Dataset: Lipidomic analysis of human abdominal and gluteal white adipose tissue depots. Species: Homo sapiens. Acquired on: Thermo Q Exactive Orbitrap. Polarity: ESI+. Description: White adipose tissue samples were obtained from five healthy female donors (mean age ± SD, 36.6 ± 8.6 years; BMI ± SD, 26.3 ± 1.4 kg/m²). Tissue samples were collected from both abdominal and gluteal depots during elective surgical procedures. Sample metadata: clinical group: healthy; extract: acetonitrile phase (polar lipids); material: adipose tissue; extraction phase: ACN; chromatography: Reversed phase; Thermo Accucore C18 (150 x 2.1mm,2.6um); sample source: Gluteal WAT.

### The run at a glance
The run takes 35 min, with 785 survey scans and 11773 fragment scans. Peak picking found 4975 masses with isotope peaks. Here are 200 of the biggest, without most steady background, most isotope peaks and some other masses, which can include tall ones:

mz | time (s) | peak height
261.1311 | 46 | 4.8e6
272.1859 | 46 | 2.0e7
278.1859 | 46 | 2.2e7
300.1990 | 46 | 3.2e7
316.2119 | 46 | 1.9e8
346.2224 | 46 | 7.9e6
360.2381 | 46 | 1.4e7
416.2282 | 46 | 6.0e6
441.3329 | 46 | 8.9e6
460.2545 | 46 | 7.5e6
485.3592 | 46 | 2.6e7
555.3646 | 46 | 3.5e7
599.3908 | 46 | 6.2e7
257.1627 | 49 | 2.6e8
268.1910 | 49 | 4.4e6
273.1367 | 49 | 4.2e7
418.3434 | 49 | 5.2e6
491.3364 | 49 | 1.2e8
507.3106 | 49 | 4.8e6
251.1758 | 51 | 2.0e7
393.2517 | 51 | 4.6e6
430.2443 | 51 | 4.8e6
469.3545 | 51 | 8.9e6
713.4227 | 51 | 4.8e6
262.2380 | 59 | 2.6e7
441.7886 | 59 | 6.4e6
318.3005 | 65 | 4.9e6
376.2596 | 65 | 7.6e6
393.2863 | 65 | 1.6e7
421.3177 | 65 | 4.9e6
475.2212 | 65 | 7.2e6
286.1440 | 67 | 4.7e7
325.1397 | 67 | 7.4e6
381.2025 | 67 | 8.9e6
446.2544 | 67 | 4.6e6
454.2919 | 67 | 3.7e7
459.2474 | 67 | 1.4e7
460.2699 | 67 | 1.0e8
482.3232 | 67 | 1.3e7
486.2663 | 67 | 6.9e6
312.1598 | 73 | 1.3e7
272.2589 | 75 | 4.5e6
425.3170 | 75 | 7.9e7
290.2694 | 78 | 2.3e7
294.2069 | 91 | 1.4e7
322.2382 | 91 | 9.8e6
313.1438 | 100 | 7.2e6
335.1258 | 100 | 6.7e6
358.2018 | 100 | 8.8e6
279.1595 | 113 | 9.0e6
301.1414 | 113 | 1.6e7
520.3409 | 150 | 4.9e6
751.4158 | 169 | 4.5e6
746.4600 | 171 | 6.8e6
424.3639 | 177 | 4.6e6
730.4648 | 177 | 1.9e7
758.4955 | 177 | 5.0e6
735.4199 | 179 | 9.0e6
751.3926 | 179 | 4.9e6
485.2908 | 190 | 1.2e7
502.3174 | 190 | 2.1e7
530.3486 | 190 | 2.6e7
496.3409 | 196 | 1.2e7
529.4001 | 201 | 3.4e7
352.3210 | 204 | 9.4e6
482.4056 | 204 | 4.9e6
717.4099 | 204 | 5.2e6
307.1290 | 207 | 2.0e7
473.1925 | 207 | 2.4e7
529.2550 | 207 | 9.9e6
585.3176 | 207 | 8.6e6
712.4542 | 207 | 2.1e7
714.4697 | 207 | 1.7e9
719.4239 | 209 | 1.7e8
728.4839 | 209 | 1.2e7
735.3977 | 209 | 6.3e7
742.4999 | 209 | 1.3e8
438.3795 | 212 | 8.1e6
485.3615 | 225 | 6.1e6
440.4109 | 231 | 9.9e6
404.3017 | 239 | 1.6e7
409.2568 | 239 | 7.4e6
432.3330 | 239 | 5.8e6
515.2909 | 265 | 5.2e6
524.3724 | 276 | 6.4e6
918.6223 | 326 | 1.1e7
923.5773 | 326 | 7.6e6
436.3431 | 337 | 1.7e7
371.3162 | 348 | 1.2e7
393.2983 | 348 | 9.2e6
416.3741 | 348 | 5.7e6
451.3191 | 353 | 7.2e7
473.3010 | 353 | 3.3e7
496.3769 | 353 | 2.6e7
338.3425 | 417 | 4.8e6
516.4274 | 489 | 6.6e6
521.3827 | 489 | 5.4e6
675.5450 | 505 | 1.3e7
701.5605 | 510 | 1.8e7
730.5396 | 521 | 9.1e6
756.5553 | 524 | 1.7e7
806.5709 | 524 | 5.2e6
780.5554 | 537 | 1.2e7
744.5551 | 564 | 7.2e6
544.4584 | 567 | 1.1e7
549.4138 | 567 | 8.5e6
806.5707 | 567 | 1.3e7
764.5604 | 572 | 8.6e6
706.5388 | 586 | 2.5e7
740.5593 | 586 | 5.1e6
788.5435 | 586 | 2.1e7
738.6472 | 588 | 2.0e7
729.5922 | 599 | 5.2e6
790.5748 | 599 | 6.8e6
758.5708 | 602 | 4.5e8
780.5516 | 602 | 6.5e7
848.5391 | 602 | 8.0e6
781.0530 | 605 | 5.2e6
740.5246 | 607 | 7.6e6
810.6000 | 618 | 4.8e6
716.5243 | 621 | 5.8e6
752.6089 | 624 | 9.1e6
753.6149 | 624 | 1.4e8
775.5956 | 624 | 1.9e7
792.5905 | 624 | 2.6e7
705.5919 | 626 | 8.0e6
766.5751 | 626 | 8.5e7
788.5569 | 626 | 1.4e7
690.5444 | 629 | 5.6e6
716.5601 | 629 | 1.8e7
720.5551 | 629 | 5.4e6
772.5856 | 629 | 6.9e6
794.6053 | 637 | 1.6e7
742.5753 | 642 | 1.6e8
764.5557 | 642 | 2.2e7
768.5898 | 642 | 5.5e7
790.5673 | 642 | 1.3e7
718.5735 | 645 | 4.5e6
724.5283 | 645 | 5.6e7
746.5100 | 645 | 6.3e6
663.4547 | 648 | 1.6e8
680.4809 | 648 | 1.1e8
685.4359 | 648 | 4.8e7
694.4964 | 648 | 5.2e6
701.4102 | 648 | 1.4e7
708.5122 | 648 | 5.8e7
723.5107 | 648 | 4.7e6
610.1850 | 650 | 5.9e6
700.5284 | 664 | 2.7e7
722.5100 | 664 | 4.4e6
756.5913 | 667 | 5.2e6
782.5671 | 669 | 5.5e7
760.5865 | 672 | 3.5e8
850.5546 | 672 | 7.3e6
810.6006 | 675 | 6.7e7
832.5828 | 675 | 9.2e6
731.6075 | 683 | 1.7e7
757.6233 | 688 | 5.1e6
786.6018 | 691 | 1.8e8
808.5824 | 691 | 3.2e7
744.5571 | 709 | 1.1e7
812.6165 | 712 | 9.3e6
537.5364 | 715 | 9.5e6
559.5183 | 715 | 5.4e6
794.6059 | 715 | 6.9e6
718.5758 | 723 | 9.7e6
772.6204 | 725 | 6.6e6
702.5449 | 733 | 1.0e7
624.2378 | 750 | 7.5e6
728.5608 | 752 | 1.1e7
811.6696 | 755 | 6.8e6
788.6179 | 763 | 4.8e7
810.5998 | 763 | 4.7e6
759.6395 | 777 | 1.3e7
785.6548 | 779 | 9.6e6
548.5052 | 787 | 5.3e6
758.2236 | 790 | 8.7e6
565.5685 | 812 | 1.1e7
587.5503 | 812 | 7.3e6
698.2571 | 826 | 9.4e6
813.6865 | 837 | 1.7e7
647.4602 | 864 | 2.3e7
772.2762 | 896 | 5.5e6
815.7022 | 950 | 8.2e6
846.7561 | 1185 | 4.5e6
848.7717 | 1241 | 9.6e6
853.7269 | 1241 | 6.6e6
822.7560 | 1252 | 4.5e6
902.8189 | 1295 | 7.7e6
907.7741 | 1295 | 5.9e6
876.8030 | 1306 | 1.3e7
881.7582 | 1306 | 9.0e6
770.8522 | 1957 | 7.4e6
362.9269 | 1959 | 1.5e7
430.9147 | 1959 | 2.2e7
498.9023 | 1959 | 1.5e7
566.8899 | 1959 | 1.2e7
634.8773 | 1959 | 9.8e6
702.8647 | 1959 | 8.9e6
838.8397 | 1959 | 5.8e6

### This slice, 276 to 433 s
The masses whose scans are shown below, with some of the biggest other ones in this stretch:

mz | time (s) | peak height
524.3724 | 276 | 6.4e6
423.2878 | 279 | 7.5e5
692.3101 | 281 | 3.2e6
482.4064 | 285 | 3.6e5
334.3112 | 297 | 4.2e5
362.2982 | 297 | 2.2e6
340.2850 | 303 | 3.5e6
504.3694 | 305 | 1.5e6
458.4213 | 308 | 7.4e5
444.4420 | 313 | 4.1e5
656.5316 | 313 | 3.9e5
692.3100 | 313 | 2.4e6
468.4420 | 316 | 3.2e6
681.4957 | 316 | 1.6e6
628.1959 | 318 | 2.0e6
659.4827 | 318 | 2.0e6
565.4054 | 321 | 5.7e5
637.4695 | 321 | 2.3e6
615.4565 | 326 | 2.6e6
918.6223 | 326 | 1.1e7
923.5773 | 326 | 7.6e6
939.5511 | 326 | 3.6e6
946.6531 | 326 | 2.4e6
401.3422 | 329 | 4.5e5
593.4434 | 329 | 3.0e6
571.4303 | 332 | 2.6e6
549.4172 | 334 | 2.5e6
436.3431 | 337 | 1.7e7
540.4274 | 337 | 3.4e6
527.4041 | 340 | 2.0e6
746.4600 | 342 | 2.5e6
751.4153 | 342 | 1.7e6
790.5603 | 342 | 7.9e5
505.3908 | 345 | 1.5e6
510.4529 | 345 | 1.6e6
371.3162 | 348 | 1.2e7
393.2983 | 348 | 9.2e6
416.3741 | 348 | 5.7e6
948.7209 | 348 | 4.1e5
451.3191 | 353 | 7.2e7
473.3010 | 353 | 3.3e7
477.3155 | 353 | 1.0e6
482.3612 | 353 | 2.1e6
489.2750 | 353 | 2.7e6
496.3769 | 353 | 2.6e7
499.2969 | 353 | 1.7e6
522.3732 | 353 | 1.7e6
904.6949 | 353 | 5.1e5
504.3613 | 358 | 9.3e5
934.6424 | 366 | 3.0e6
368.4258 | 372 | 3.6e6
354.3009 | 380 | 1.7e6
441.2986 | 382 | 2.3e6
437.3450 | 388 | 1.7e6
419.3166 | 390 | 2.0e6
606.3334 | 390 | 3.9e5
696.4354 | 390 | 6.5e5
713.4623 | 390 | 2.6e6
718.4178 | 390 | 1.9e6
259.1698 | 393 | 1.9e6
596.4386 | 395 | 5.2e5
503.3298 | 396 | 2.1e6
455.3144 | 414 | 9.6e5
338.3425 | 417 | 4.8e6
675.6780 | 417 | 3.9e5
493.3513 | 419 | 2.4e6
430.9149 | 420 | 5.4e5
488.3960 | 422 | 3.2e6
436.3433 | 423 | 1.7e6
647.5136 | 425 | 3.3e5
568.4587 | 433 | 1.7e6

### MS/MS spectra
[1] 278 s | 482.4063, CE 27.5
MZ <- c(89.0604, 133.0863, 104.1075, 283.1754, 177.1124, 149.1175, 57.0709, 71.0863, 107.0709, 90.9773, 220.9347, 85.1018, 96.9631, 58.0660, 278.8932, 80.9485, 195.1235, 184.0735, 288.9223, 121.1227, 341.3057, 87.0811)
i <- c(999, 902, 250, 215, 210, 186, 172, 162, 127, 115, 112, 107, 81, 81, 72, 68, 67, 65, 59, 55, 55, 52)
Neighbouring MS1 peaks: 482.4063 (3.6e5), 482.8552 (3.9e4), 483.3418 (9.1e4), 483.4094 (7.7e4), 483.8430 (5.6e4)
Composition C25H56NO7+; not identified further. Likely class: Organooxygen compounds.
Peak formulas, by exact mass:
- m/z 57.0709 C4H9+
- m/z 71.0863 C5H11+
- m/z 85.1018 C6H13+
- m/z 87.0811 C5H11O+
- m/z 107.0709 C4H11O3+
- m/z 149.1175 C7H17O3+
- m/z 195.1235 C8H19O5+
- m/z 283.1754 C12H27O7+ loss of C13H29N

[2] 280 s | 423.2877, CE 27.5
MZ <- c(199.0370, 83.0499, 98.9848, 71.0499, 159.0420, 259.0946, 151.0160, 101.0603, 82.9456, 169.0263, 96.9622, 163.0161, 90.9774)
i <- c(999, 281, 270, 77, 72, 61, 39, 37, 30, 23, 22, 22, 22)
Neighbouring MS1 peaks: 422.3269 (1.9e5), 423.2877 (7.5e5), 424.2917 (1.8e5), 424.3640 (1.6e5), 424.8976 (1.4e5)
Best ion formula, uncertain: C21H44O6P+.
Peak formulas, by exact mass:
- m/z 71.0499 C4H7O+
- m/z 83.0499 C5H7O+
- m/z 98.9848 H4O4P+
- m/z 159.0420 C3H12O5P+
- m/z 199.0370 C5H12O6P+

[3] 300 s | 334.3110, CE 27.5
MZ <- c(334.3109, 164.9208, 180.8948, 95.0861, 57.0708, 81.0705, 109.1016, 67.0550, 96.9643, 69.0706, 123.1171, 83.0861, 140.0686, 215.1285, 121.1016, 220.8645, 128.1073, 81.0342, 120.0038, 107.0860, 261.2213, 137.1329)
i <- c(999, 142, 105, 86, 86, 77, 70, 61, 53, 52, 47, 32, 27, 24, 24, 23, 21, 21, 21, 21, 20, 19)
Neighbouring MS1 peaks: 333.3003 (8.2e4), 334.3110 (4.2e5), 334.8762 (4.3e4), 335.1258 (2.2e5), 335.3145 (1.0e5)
Composition C22H40NO+; not identified further.
Peak formulas, by exact mass:
- m/z 57.0708 C4H9+
- m/z 67.0550 C5H7+
- m/z 69.0706 C5H9+
- m/z 81.0342 C5H5O+
- m/z 81.0705 C6H9+
- m/z 83.0861 C6H11+
- m/z 95.0861 C7H11+
- m/z 107.0860 C8H11+
- m/z 109.1016 C8H13+
- m/z 121.1016 C9H13+
- m/z 123.1171 C9H15+
- m/z 128.1073 C7H14NO+
- m/z 137.1329 C10H17+ loss of C12H23NO
- m/z 261.2213 C18H29O+ loss of C4H11N
- m/z 334.3109 precursor

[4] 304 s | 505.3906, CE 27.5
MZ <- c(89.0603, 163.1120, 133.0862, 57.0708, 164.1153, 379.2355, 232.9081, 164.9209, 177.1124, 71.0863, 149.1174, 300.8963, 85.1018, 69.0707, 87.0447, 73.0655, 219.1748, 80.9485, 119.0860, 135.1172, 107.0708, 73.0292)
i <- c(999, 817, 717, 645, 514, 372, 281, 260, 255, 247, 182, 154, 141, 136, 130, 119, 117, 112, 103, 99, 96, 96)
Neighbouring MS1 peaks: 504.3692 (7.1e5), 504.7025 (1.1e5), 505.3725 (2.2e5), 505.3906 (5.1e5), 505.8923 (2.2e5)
Small ions: 163.1120 C11H15O+, 149.1174 C7H17O3+, 135.1172 C10H15+, 133.0862 C6H13O3+, 119.0860 C9H11+, 107.0708 C4H11O3+, 89.0603 C4H9O2+, 87.0447 C4H7O2+, 85.1018 C6H13+, 73.0655 C4H9O+. Possible markers: 133.0862 (polyethylene glycol unit), 89.0603 (polyethylene glycol unit). No confident formula. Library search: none.

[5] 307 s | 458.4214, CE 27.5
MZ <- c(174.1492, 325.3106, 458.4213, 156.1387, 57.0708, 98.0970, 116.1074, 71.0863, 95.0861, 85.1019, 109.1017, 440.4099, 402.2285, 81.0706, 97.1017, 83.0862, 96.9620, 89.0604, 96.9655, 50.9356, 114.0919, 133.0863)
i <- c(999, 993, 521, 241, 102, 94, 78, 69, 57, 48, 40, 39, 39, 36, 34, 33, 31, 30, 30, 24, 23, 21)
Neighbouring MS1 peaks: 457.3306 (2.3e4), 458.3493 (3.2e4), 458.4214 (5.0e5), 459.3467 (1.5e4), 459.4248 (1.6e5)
Composition C27H56NO4+; not identified further. Likely class: Fatty Acyls.
Peak formulas, by exact mass:
- m/z 57.0708 C4H9+
- m/z 71.0863 C5H11+
- m/z 85.1019 C6H13+
- m/z 95.0861 C7H11+
- m/z 98.0970 C6H12N+
- m/z 109.1017 C8H13+
- m/z 116.1074 C6H14NO+
- m/z 156.1387 C9H18NO+
- m/z 174.1492 C9H20NO2+
- m/z 325.3106 C21H41O2+ loss of C6H15NO2
- m/z 458.4213 precursor

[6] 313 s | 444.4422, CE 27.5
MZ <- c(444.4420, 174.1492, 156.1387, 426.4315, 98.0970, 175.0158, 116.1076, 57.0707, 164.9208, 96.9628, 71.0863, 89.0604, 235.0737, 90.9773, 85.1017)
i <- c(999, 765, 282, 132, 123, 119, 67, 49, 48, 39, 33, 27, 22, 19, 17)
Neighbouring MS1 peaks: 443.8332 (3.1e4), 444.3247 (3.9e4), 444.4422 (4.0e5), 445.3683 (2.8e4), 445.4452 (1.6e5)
C27H58NO3+; most likely C27H57NO3 as [M+H]+. No structure assigned.
Peak formulas, by exact mass:
- m/z 57.0707 C4H9+
- m/z 71.0863 C5H11+
- m/z 98.0970 C6H12N+
- m/z 116.1076 C6H14NO+
- m/z 156.1387 C9H18NO+
- m/z 174.1492 C9H20NO2+
- m/z 426.4315 C27H56NO2+ loss of H2O
- m/z 444.4420 precursor
Possible structures for C27H57NO3 [M+H]+ (probability):
- CCCCCCCCCCCCCCCCCCOC(C)CN(CC(C)O)CC(C)O (in silico) (0.10)
- something else (0.90)

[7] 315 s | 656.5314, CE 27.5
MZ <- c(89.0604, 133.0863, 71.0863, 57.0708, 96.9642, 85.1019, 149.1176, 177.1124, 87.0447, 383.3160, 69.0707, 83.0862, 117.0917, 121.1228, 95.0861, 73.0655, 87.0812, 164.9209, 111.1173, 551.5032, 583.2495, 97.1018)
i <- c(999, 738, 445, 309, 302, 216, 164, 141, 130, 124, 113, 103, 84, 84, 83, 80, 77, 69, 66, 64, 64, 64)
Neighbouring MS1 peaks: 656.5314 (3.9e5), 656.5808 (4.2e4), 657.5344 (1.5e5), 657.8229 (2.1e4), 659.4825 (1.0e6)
[M+NH4]+ of C34H70O10; a weak lead is CCCCCCCCCCCCCCCCOCCOCCOCCOCCOCCOCCOCCOCCOCCO or something close to it. Likely class: Organooxygen compounds.
Peak formulas, by exact mass:
- m/z 57.0708 C4H9+
- m/z 69.0707 C5H9+
- m/z 71.0863 C5H11+
- m/z 73.0655 C4H9O+
- m/z 83.0862 C6H11+
- m/z 85.1019 C6H13+
- m/z 87.0447 C4H7O2+
- m/z 87.0812 C5H11O+
- m/z 95.0861 C7H11+
- m/z 97.1018 C7H13+
- m/z 111.1173 C8H15+
- m/z 117.0917 C6H13O2+
- m/z 149.1176 C7H17O3+

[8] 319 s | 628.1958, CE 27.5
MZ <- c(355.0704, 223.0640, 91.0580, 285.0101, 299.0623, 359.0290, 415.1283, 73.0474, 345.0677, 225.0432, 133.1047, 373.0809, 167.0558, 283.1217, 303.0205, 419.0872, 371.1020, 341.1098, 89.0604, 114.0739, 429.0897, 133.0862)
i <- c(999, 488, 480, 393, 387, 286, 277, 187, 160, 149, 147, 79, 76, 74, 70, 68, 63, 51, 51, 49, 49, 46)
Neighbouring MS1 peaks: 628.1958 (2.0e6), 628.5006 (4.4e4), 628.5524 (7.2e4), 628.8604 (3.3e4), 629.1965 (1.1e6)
Likely siloxane background ion.

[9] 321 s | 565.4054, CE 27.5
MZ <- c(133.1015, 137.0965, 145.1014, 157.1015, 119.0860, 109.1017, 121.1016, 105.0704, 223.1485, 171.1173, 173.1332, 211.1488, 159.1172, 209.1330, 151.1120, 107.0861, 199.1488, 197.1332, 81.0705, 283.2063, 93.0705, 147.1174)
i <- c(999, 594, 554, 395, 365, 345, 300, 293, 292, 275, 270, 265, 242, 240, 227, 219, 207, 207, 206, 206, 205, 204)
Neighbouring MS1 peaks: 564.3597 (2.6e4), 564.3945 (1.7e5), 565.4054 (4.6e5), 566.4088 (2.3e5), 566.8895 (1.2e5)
C40H53O2+; most likely C40H52O2 as [M+H]+. No structure assigned. Likely class: Prenol lipids.
Peak formulas, by exact mass:
- m/z 81.0705 C6H9+
- m/z 93.0705 C7H9+
- m/z 105.0704 C8H9+
- m/z 107.0861 C8H11+
- m/z 109.1017 C8H13+
- m/z 119.0860 C9H11+
- m/z 121.1016 C9H13+
- m/z 133.1015 C10H13+
- m/z 137.0965 C9H13O+
- m/z 145.1014 C11H13+
- m/z 147.1174 C11H15+
- m/z 151.1120 C10H15O+
- m/z 157.1015 C12H13+
- m/z 159.1172 C12H15+
- m/z 171.1173 C13H15+
- m/z 173.1332 C13H17+
- m/z 197.1332 C15H17+
- m/z 199.1488 C15H19+
- m/z 209.1330 C16H17+
- m/z 211.1488 C16H19+
- m/z 223.1485 C17H19+
- m/z 283.2063 C20H27O+
Possible structures for C40H52O2 [M+H]+ (probability):
- CC(C#CC1=C(C)CC(O)CC1(C)C)=CC=CC(C)=CC=CC=C(C)C=CC=C(C)C#CC1C(C)=CC(O)CC1(C)C (0.16)
- something else (0.84)

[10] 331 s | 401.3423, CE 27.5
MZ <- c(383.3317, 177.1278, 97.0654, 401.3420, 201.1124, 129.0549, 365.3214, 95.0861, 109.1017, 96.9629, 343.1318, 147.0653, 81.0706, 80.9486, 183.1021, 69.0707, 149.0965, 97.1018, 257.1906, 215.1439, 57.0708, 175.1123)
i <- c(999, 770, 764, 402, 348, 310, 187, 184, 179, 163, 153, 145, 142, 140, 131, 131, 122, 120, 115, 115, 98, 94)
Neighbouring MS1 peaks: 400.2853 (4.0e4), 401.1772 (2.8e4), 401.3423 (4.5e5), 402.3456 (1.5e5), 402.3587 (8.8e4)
Composition C27H45O2+; not identified further. Likely class: Steroids and steroid derivatives.
Peak formulas, by exact mass:
- m/z 57.0708 C4H9+
- m/z 69.0707 C5H9+
- m/z 81.0706 C6H9+
- m/z 95.0861 C7H11+
- m/z 97.0654 C6H9O+
- m/z 97.1018 C7H13+
- m/z 109.1017 C8H13+
- m/z 149.0965 C10H13O+
- m/z 175.1123 C12H15O+
- m/z 177.1278 C12H17O+
- m/z 215.1439 C15H19O+ loss of C12H26O
- m/z 257.1906 C18H25O+ loss of C9H20O
- m/z 365.3214 C27H41+ loss of 2 H2O
- m/z 383.3317 C27H43O+ loss of H2O
- m/z 401.3420 precursor

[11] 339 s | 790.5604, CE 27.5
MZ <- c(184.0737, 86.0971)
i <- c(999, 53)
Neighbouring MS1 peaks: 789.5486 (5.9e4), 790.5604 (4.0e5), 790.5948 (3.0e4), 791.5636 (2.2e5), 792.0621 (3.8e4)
Composition C42H81NO10P+; not identified further. Likely class: Glycerophospholipids.
Peak formulas, by exact mass:
- m/z 86.0971 C5H12N+
- m/z 184.0737 C5H15NO4P+

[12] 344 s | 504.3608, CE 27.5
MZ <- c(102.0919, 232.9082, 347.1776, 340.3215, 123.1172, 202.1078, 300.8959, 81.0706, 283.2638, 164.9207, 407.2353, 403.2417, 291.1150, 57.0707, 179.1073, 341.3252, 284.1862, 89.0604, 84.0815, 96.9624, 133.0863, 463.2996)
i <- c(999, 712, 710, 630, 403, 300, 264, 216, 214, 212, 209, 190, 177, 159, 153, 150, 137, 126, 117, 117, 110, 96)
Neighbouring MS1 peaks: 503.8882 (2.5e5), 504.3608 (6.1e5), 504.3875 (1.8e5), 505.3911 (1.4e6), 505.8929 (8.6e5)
Small ions: 133.0863 C6H13O3+, 123.1172 C9H15+, 102.0919 C5H12NO+, 89.0604 C4H9O2+, 84.0815 C5H10N+, 81.0706 C6H9+. No confident formula. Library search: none.

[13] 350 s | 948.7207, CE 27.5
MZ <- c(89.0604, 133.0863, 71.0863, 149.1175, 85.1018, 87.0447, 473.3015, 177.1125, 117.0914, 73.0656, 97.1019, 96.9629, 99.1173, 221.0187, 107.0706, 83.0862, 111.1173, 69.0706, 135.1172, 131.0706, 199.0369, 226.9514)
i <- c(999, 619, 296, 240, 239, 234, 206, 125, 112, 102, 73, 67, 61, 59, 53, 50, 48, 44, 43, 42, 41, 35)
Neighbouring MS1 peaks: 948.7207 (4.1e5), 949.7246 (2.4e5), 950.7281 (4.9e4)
C48H102NO16+; most likely C48H98O16 as [M+NH4]+. No structure assigned.
Peak formulas, by exact mass:
- m/z 69.0706 C5H9+
- m/z 71.0863 C5H11+
- m/z 73.0656 C4H9O+
- m/z 83.0862 C6H11+
- m/z 85.1018 C6H13+
- m/z 87.0447 C4H7O2+
- m/z 89.0604 C4H9O2+
- m/z 97.1019 C7H13+
- m/z 99.1173 C7H15+
- m/z 107.0706 C4H11O3+
- m/z 111.1173 C8H15+
- m/z 117.0914 C6H13O2+
- m/z 131.0706 C6H11O3+
- m/z 133.0863 C6H13O3+
- m/z 135.1172 C10H15+
- m/z 149.1175 C7H17O3+
- m/z 177.1125 C8H17O4+
Possible structures for C48H98O16 [M+NH4]+ (probability):
- CCCCCCCCCCCCCCCCCCOCCOCCOCCOCCOCCOCCOCCOCCOCCOCCOCCOCCOCCOCCOCCO (0.48)
- something else (0.52)

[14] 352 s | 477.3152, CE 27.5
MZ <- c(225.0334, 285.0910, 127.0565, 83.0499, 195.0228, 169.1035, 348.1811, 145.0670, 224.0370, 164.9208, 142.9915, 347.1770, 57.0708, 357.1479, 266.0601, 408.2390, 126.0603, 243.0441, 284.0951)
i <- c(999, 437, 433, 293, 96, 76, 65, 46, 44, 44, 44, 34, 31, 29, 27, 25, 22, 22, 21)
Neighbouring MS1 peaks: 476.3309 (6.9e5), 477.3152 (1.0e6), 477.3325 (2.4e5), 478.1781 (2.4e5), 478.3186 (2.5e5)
Best ion formula, uncertain: C28H46O4P+. Another ion of the same compound would help confirm this.

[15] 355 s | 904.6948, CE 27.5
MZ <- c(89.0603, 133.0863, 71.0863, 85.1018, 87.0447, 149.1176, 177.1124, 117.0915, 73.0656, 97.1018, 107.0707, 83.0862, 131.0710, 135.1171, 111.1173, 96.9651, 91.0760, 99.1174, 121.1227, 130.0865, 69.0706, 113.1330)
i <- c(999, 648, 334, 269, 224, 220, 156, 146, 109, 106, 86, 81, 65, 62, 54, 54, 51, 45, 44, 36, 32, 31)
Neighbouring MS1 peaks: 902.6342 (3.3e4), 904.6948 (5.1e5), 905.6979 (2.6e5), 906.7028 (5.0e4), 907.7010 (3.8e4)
C46H98NO15+; most likely C46H94O15 as [M+NH4]+. No structure assigned. Likely class: Organooxygen compounds.
Peak formulas, by exact mass:
- m/z 71.0863 C5H11+
- m/z 73.0656 C4H9O+
- m/z 83.0862 C6H11+
- m/z 85.1018 C6H13+
- m/z 87.0447 C4H7O2+
- m/z 89.0603 C4H9O2+
- m/z 91.0760 C4H11O2+
- m/z 97.1018 C7H13+
- m/z 99.1174 C7H15+
- m/z 107.0707 C4H11O3+
- m/z 111.1173 C8H15+
- m/z 117.0915 C6H13O2+
- m/z 131.0710 C6H11O3+
- m/z 133.0863 C6H13O3+
- m/z 135.1171 C10H15+
- m/z 149.1176 C7H17O3+
- m/z 177.1124 C8H17O4+
Possible structures for C46H94O15 [M+NH4]+ (probability):
- CCCCCCCCCCCCCCCCCCOCCOCCOCCOCCOCCOCCOCCOCCOCCOCCOCCOCCOCCOCCO (0.49)
- something else (0.51)

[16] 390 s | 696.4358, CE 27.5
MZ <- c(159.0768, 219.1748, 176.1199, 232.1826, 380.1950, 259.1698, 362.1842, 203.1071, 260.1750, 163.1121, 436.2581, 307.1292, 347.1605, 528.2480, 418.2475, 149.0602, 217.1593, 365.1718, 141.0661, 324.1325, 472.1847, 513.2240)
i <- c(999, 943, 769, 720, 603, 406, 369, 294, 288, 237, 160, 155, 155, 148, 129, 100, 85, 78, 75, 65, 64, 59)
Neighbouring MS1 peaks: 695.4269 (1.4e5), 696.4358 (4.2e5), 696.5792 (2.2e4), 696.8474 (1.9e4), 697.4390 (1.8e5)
Formula only (level 4): C36H54FN9O4, [M+H]+.
Peak formulas, by exact mass:
- m/z 141.0661 C6H9N2O2+
- m/z 149.0602 C9H9O2+
- m/z 159.0768 C6H11N2O3+
- m/z 163.1121 C11H15O+
- m/z 176.1199 C7H15FN3O+
- m/z 203.1071 C13H15O2+
- m/z 217.1593 C15H21O+
- m/z 219.1748 C15H23O+
- m/z 232.1826 C11H23FN3O+
- m/z 259.1698 C17H23O2+
- m/z 324.1325 C14H14N9O+
- m/z 347.1605 C11H20FN8O4+
- m/z 380.1950 C18H22N9O+
- m/z 528.2480 C24H31FN9O4+ loss of C12H24

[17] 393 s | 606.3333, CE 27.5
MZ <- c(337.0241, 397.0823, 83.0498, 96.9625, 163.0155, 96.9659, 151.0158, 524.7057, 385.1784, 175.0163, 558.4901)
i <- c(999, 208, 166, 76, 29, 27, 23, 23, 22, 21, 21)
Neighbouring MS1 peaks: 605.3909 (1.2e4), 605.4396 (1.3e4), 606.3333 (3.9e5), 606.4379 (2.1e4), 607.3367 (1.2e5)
Candidate ion formulas, none certain: C29H54NO8P2+, score 0.69. If C29H54NO8P2+: fragment formulas: 337.0241 C11H15O8P2+, 83.0498 C5H7O+. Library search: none.

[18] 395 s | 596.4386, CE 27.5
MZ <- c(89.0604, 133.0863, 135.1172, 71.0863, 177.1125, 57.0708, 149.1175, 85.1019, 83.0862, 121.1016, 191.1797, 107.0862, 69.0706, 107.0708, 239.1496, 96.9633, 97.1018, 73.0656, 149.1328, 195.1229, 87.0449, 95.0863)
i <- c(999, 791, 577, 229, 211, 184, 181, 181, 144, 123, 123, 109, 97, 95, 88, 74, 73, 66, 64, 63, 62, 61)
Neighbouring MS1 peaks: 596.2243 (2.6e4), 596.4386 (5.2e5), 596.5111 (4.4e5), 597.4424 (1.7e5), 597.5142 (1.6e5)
Best ion formula, uncertain: C30H62NO10+.
Peak formulas, by exact mass:
- m/z 57.0708 C4H9+
- m/z 69.0706 C5H9+
- m/z 71.0863 C5H11+
- m/z 73.0656 C4H9O+
- m/z 83.0862 C6H11+
- m/z 85.1019 C6H13+
- m/z 87.0449 C4H7O2+
- m/z 89.0604 C4H9O2+
- m/z 95.0863 C7H11+
- m/z 97.1018 C7H13+
- m/z 107.0708 C4H11O3+
- m/z 107.0862 C8H11+
- m/z 121.1016 C9H13+
- m/z 133.0863 C6H13O3+
- m/z 135.1172 C10H15+
- m/z 149.1175 C7H17O3+
- m/z 149.1328 C11H17+
- m/z 177.1125 C8H17O4+
- m/z 191.1797 C14H23+
- m/z 195.1229 C8H19O5+
- m/z 239.1496 C10H23O6+

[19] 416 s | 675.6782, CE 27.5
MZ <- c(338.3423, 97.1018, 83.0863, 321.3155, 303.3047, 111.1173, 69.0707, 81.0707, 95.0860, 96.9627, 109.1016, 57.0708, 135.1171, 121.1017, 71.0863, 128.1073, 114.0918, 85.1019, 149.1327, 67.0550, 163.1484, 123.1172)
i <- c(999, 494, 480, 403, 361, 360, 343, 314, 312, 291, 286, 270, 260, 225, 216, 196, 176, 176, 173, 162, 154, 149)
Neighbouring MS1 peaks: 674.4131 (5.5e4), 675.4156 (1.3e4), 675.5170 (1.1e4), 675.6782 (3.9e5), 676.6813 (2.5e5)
Composition C44H87N2O2+; not identified further. Likely class: Fatty Acyls.
Peak formulas, by exact mass:
- m/z 57.0708 C4H9+
- m/z 67.0550 C5H7+
- m/z 69.0707 C5H9+
- m/z 71.0863 C5H11+
- m/z 81.0707 C6H9+
- m/z 83.0863 C6H11+
- m/z 85.1019 C6H13+
- m/z 95.0860 C7H11+
- m/z 97.1018 C7H13+
- m/z 109.1016 C8H13+
- m/z 111.1173 C8H15+
- m/z 114.0918 C6H12NO+
- m/z 121.1017 C9H13+
- m/z 123.1172 C9H15+
- m/z 128.1073 C7H14NO+
- m/z 135.1171 C10H15+
- m/z 149.1327 C11H17+
- m/z 163.1484 C12H19+
- m/z 303.3047 C22H39+
- m/z 321.3155 C22H41O+
- m/z 338.3423 C22H44NO+

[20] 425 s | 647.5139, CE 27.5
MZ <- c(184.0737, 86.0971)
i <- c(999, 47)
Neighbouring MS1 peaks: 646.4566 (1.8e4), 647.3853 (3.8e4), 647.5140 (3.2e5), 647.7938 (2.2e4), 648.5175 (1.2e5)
Fragments are those of a sphingomyelin. Mass fits SM 30:1;O2, C35H71N2O6P, as [M+H]+.
Peak formulas, by exact mass:
- m/z 86.0971 C5H12N+
- m/z 184.0737 C5H15NO4P+

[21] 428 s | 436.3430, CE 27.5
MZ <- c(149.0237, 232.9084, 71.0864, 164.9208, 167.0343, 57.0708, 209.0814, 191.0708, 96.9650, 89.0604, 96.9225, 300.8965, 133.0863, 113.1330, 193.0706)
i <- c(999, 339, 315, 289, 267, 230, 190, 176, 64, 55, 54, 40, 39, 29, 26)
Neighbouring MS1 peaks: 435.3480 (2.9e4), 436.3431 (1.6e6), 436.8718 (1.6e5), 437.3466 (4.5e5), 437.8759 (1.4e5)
[M+NH4]+ of C26H42O4; a weak lead is Diisononyl phthalate, CC(C)CCCCCCOC(=O)c1ccccc1C(=O)OCCCCCCC(C)C or something close to it. Likely class: Benzene and substituted derivatives.
Peak formulas, by exact mass:
- m/z 57.0708 C4H9+
- m/z 71.0864 C5H11+
- m/z 149.0237 C8H5O3+
- m/z 167.0343 C8H7O4+
- m/z 191.0708 C11H11O3+
- m/z 209.0814 C11H13O4+
Possible structures for C26H42O4 [M+NH4]+ (probability):
- Diisononyl phthalate, CC(C)CCCCCCOC(=O)c1ccccc1C(=O)OCCCCCCC(C)C (0.27)
- 3-O-pentadecyl 1-O-propyl benzene-1,3-dicarboxylate, CCCCCCCCCCCCCCCOC(=O)c1cccc(C(=O)OCCC)c1 (0.03)
- Dinonyl phthalate, CCCCCCCCCOC(=O)c1ccccc1C(=O)OCCCCCCCCC (0.03)
- Octyl decyl phthalate, CCCCCCCCCCOC(=O)c1ccccc1C(=O)OCCCCCCCC (0.03)
- something else (0.64)

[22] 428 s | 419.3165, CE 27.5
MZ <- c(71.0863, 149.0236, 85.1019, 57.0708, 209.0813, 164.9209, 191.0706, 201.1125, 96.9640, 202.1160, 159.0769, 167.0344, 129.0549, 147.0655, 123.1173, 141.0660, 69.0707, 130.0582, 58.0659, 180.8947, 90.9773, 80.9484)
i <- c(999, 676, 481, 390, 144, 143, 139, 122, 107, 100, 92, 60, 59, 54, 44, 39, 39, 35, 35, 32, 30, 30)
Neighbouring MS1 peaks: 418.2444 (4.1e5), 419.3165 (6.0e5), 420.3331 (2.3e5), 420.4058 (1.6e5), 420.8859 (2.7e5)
Small ions: 159.0769 C6H11N2O3+, 147.0655 C6H11O4+, 129.0549 C6H9O3+, 85.1019 C6H13+. No confident formula. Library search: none.

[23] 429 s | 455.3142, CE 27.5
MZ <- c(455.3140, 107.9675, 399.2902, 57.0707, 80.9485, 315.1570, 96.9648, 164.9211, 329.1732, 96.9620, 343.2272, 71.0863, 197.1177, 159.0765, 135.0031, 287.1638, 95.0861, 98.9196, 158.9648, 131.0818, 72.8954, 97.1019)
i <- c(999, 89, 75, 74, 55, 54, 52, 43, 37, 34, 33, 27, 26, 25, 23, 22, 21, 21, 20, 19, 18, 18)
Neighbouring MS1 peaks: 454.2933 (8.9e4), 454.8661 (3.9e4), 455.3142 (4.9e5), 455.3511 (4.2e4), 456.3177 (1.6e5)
Best ion formula, uncertain: C27H44NaO4+. This scan alone may not settle the call.

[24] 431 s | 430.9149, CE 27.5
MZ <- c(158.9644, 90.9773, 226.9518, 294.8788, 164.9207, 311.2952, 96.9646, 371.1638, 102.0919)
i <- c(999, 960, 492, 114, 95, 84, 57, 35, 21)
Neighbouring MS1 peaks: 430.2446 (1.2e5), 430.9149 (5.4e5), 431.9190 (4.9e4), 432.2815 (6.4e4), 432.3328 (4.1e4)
Likely salt cluster ion.

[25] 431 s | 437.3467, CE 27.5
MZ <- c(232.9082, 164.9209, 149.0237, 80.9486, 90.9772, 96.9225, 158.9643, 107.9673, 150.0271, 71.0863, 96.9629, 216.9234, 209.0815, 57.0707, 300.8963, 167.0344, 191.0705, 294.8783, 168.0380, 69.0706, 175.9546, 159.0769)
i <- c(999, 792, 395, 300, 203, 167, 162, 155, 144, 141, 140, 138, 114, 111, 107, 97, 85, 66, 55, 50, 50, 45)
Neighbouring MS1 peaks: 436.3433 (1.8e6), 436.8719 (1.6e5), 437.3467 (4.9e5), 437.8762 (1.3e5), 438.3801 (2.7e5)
Composition C26H46NO4+; not identified further. The selected precursor is its M+1 isotope peak.

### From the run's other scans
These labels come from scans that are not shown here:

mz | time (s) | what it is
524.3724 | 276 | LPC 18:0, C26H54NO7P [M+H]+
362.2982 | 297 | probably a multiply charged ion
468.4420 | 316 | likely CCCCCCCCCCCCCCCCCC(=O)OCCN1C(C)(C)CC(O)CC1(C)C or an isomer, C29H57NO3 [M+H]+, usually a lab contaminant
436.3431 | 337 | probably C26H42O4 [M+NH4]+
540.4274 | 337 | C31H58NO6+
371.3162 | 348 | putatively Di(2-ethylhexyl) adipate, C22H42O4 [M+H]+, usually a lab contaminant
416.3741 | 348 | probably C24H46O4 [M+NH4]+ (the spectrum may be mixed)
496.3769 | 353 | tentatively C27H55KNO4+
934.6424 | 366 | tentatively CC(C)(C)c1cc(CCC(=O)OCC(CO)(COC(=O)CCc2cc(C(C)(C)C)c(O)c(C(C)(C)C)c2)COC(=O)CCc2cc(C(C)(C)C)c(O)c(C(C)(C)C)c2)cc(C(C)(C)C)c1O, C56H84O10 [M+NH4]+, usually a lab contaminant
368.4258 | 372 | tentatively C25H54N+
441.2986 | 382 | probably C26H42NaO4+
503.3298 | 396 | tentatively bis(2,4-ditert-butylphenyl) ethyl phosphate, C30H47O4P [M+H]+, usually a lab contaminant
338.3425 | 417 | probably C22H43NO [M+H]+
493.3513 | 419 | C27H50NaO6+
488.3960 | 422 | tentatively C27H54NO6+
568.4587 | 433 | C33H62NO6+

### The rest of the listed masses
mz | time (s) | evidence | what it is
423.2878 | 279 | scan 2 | tentatively C21H44O6P+
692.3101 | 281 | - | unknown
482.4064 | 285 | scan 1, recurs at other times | C25H56NO7+ (perhaps background, or a peak's tail)
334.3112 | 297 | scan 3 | C22H40NO+
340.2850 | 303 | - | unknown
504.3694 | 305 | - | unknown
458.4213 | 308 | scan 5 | C27H56NO4+
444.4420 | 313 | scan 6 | probably C27H57NO3 [M+H]+
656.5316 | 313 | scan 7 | tentatively CCCCCCCCCCCCCCCCOCCOCCOCCOCCOCCOCCOCCOCCOCCO or an isomer, C34H70O10 [M+NH4]+, usually a lab contaminant
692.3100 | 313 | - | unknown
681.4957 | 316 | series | likely an ethoxylated polymer, in a series with steps of C2H4O
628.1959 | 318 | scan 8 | probably a siloxane background ion
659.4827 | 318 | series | likely an ethoxylated polymer, in a series with steps of C2H4O
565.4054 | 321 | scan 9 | probably C40H52O2 [M+H]+
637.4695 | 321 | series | likely an ethoxylated polymer, in a series with steps of C2H4O
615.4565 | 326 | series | likely an ethoxylated polymer, in a series with steps of C2H4O
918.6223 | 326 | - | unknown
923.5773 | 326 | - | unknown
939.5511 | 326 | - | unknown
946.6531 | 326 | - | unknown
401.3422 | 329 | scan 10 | C27H45O2+
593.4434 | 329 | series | likely an ethoxylated polymer, in a series with steps of C2H4O
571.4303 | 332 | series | likely an ethoxylated polymer, in a series with steps of C2H4O
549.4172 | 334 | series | likely an ethoxylated polymer, in a series with steps of C2H4O
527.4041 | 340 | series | likely an ethoxylated polymer, in a series with steps of C2H4O
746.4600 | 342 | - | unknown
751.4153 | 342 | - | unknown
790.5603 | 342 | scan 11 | C42H81NO10P+
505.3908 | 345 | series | likely an ethoxylated polymer, in a series with steps of C2H4O
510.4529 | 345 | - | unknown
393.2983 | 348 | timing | probably [M+Na]+ of the molecule that gives 371.3162 (putatively Di(2-ethylhexyl) adipate), usually a lab contaminant
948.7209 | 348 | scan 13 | probably C48H98O16 [M+NH4]+, in a PEG-type series, so probably a contaminant
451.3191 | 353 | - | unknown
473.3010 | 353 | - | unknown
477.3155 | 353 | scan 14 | tentatively C28H46O4P+
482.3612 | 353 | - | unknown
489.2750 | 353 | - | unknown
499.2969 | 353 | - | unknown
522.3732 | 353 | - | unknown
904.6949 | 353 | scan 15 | probably C46H94O15 [M+NH4]+, in a PEG-type series, so probably a contaminant
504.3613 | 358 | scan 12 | unknown
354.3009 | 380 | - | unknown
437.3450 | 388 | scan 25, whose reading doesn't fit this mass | unknown
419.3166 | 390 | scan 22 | unknown
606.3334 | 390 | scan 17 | unknown
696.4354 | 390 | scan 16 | probably C36H54FN9O4 [M+H]+
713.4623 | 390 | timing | probably [M+NH4]+ of the molecule that gives 696.4354 (C36H54FN9O4)
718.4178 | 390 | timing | probably [M+Na]+ of the molecule that gives 696.4354 (C36H54FN9O4)
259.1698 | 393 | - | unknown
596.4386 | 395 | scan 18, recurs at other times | tentatively C30H62NO10+ (perhaps background, or a peak's tail)
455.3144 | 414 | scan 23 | tentatively C27H44NaO4+
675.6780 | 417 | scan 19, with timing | probably [2M+H]+ of the molecule that gives 338.3425 (C22H43NO)
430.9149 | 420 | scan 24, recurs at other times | probably a salt cluster ion (perhaps background, or a peak's tail)
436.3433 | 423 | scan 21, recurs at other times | tentatively Diisononyl phthalate or an isomer, C26H42O4 [M+NH4]+, usually a lab contaminant (perhaps background, or a peak's tail)
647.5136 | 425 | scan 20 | SM 30:1;O2, C35H71N2O6P [M+H]+

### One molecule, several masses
- At 348 s, 2 masses probably come from one molecule, putatively Di(2-ethylhexyl) adipate (C22H42O4), usually a lab contaminant: 371.3162 [M+H]+ and 393.2983 [M+Na]+.
- At 390 s, 3 masses probably come from one molecule, C36H54FN9O4: 696.4354 [M+H]+, 718.4178 [M+Na]+ and 713.4623 [M+NH4]+.
- At 417 s, 2 masses probably come from one molecule, C22H43NO: 338.3425 [M+H]+ and 675.6780 [2M+H]+.